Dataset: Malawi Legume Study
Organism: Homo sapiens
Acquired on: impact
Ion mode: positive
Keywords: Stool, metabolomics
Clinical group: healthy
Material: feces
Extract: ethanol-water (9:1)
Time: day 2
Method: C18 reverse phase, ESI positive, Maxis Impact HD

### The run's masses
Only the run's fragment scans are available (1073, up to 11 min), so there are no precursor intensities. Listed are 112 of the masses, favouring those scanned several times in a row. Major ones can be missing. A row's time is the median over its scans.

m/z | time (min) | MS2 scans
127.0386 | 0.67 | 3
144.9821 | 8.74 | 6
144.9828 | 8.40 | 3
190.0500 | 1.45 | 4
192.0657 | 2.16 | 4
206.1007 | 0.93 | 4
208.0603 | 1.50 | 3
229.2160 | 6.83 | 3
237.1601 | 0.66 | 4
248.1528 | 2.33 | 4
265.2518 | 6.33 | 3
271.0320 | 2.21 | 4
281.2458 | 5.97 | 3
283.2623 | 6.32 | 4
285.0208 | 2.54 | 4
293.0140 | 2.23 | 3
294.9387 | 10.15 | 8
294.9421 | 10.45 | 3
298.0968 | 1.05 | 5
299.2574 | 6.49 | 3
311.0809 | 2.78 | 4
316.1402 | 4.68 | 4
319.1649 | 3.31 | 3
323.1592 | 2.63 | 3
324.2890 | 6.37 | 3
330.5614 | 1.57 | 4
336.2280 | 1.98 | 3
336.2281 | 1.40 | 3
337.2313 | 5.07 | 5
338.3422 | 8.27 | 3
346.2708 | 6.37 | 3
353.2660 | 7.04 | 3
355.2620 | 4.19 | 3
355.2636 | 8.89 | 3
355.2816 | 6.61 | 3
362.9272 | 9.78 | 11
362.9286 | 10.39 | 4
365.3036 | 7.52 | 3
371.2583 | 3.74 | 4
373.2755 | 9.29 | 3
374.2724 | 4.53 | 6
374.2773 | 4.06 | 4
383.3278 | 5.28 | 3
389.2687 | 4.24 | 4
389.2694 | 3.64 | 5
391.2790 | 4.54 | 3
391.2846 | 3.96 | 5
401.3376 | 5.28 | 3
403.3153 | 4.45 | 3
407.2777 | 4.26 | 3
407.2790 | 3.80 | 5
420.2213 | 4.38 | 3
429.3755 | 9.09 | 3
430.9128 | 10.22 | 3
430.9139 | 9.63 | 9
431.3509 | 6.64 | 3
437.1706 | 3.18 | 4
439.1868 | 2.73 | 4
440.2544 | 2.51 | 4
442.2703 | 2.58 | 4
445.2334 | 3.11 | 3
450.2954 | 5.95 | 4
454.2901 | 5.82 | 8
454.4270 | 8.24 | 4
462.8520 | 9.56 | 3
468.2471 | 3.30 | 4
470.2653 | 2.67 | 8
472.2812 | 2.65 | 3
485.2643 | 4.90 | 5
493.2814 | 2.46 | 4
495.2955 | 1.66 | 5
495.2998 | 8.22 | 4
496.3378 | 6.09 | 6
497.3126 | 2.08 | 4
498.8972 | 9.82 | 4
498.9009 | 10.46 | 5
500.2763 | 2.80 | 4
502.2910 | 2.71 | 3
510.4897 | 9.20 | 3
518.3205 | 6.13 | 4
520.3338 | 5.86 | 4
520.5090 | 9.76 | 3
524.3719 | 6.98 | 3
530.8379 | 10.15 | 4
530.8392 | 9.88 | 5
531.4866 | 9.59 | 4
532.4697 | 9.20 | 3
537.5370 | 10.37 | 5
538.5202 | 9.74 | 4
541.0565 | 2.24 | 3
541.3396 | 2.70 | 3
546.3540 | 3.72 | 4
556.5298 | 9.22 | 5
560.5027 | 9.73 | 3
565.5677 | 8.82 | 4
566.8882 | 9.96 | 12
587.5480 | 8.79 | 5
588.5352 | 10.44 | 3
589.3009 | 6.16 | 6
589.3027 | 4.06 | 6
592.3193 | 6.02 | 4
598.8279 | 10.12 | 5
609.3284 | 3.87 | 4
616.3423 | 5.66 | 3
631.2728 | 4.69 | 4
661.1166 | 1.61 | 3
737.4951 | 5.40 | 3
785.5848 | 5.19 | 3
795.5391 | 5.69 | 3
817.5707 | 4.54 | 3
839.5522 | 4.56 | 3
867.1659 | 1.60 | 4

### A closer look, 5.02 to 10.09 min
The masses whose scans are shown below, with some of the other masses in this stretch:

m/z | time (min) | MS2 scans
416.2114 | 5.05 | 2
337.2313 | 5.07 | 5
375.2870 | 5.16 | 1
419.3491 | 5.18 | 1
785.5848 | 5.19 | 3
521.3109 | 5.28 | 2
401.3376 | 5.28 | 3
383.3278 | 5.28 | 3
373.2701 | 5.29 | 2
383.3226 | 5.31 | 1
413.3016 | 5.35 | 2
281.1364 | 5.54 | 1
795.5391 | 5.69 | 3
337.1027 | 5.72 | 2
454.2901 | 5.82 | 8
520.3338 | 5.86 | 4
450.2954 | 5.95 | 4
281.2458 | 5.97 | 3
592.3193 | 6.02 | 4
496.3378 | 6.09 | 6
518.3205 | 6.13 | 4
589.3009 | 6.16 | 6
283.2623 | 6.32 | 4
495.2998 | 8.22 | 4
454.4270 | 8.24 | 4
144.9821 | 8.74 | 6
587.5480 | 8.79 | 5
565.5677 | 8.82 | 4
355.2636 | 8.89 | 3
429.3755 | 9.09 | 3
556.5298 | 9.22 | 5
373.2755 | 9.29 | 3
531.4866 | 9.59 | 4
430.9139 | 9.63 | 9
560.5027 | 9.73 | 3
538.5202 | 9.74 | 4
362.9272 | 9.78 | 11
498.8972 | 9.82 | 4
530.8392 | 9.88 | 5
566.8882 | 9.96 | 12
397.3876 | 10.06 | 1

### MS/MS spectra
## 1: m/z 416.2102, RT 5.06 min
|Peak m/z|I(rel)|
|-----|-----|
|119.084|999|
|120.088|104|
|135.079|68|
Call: Best ion formula, uncertain: C23H30NO6+. This scan alone may not settle the call. Much of the strong signal is not assigned to this ion.

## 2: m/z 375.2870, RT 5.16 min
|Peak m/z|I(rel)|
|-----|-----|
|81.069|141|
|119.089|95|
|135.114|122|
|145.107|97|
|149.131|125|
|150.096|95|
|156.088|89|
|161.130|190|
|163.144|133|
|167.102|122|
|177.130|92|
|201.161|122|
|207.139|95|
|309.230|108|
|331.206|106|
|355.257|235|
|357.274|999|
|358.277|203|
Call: Composition C24H39O3+; not identified further. This scan alone may not settle the call. Much of the strong signal is not assigned to this ion.

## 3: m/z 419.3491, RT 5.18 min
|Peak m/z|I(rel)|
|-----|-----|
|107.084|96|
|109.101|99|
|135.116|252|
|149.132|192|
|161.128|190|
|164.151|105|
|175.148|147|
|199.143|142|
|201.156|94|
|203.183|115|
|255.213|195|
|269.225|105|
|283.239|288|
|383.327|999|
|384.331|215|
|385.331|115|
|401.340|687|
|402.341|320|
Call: Composition C27H47O3+; not identified further. This scan alone may not settle the call.

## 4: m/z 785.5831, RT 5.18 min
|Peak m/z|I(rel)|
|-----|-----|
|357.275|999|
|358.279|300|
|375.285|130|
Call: Best ion formula, uncertain: C48H79O8+. What was isolated is the M+2 isotope of that ion.

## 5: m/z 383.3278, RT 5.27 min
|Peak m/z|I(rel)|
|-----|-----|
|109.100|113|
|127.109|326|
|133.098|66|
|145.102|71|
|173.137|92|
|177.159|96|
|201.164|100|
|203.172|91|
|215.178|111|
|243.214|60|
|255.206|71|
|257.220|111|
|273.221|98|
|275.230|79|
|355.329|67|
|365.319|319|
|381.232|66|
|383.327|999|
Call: Mass differences fit H2O to 365.319. Low-mass fragments fit 145.102 C11H13+. No formula scored well. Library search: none.

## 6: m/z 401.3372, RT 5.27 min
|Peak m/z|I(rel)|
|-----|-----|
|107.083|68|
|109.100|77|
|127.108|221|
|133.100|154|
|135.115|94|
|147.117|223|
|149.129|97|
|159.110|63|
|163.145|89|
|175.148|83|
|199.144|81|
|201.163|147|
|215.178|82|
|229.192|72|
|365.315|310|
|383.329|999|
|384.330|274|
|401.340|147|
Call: Best ion formula, uncertain: C22H45N2O4+. This scan alone may not settle the call. Confidence 0.77.
Fragment ions: 107.083: C3H11N2O2+; 109.100: C8H13+; 133.100: C10H13+; 147.117: C11H15+; 149.129: C6H17N2O2+; 163.145: C7H19N2O2+; 175.148: C13H19+; 199.144: C10H19N2O2+; 201.163: C15H21+; 215.178: C16H23+; 229.192: C12H25N2O2+ (loss of C10H20O2); 365.315: C22H41N2O2+ (loss of 2 H2O); 383.329: C22H43N2O3+ (loss of H2O); 401.340: C22H45N2O4+ precursor

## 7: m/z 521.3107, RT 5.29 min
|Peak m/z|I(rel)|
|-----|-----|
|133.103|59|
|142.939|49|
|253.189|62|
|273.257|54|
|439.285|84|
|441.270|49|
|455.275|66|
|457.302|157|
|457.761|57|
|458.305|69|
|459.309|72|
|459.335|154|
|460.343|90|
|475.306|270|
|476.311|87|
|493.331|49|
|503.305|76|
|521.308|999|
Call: Best ion formula, uncertain: C29H45O8+. This scan alone may not settle the call.

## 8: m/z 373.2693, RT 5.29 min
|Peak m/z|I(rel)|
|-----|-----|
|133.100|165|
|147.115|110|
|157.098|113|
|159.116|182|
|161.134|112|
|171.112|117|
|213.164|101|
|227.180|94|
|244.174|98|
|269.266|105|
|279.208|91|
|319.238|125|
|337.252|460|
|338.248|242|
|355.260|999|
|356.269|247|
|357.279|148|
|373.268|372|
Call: Tentatively Lipoxamycin, CC(C)CCCC(=O)CCCCCCC(=O)CCN(O)C(=O)C(N)CO (C19H36N2O5, [M+H]+). Confidence 0.68.
Fragment ions: 133.100: C10H13+; 157.098: C7H13N2O2+; 159.116: C12H15+; 161.134: C12H17+; 171.112: C8H15N2O2+; 213.164: C16H21+; 227.180: C17H23+; 279.208: C16H27N2O2+; 319.238: C19H31N2O2+ (loss of 3 H2O); 355.260: C19H35N2O4+ (loss of H2O); 373.268: C19H37N2O5+ precursor
Ranked candidates for C19H36N2O5 [M+H]+: Lipoxamycin, CC(C)CCCC(=O)CCCCCCC(=O)CCN(O)C(=O)C(N)CO (0.68); not listed (0.32)

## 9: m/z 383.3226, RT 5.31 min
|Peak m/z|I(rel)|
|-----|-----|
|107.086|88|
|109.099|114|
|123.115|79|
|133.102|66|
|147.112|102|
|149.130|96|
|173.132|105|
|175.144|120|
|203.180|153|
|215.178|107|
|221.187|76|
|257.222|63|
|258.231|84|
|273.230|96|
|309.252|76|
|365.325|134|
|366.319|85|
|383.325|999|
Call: Low-mass fragments fit 147.112 C6H15N2O2+, 133.102 C10H13+, 107.086 C8H11+. No formula scored well. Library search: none.

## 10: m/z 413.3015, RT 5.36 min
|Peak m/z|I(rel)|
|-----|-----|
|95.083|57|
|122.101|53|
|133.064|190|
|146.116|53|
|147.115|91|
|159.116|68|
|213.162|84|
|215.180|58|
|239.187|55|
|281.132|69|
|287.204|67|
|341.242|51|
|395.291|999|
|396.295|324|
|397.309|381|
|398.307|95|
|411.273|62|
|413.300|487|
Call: Best ion formula, uncertain: C22H41N2O5+. Confidence 0.57.
Fragment ions: 133.064: C9H9O+; 146.116: C7H16NO2+; 159.116: C12H15+; 215.180: C16H23+; 341.242: C18H33N2O4+ (loss of C4H8O); 395.291: C22H39N2O4+ (loss of H2O); 413.300: C22H41N2O5+ precursor

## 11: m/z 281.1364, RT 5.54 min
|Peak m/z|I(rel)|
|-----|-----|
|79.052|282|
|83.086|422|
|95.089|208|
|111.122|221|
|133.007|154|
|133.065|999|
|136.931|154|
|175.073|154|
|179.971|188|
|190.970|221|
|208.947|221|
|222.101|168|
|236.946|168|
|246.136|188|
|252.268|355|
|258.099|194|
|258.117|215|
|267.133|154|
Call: Best ion formula, uncertain: C15H21O5+. This scan alone may not settle the call. Much of the strong signal is not assigned to this ion.

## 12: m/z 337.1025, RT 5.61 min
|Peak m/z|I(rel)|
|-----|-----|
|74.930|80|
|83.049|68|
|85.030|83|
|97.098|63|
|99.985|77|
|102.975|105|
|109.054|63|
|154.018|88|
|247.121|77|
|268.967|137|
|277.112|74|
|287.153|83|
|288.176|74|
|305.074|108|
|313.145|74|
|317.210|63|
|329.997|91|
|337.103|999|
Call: Best ion formula, uncertain: C18H18NaO5+. This ion alone may not settle the call.

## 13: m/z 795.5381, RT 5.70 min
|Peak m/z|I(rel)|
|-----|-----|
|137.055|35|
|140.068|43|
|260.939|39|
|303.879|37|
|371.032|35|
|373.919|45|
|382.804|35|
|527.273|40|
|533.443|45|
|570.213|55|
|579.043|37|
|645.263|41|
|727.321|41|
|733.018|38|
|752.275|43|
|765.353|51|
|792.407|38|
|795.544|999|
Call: Best ion formula, uncertain: C39H80NaO14+. This ion alone may not settle the call.

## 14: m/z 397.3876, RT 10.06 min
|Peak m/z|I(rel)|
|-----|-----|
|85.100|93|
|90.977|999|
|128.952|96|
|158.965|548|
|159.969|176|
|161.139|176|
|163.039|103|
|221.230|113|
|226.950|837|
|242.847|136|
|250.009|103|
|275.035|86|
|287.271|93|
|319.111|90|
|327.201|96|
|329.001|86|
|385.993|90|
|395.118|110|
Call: Low-mass fragments fit 161.139 C6H17N4O+, 85.100 C6H13+. No formula scored well. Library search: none.

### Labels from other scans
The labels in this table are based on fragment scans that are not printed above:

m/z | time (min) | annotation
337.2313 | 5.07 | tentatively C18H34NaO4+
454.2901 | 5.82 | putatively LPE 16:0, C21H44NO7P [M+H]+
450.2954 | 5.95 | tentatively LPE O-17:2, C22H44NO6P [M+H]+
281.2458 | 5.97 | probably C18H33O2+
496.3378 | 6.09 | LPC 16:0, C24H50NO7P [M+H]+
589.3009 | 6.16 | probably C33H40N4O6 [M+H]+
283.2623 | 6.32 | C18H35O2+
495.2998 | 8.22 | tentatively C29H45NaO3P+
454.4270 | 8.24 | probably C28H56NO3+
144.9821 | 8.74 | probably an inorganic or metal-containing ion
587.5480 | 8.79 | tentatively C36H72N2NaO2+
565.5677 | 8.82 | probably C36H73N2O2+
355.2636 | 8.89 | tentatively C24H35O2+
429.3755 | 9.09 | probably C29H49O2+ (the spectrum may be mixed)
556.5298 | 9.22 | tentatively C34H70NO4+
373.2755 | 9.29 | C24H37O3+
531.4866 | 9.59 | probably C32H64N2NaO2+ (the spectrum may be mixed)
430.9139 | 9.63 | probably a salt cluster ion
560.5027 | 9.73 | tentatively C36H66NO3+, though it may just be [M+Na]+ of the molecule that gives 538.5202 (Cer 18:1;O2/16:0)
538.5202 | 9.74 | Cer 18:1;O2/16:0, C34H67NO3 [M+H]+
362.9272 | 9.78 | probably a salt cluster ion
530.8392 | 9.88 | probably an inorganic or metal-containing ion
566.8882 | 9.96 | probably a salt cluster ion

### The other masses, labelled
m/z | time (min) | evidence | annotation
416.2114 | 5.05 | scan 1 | tentatively C23H30NO6+ (the spectrum may be mixed)
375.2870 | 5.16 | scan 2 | probably C24H39O3+ (the spectrum may be mixed)
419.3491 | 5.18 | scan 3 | probably C27H47O3+
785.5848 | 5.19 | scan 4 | perhaps an isotope peak of C48H79O8+
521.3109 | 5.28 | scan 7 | tentatively C29H45O8+
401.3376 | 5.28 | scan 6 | tentatively C22H45N2O4+
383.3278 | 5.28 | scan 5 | unlabelled
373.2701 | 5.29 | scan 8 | tentatively Lipoxamycin, C19H36N2O5 [M+H]+
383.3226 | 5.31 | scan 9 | unlabelled
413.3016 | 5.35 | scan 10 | tentatively C22H41N2O5+
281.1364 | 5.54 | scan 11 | tentatively C15H21O5+ (the spectrum may be mixed)
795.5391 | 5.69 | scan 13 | tentatively C39H80NaO14+
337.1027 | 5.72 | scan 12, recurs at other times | tentatively C18H18NaO5+ (perhaps background, or a peak's tail)
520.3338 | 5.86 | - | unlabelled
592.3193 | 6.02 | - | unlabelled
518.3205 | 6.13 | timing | probably [M+Na]+ of the molecule that gives 496.3378 (LPC 16:0)
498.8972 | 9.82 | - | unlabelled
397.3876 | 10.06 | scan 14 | unlabelled

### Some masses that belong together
- At 6.09 min, 2 masses probably come from one molecule, LPC 16:0 (C24H50NO7P): 496.3378 [M+H]+ and 518.3205 [M+Na]+.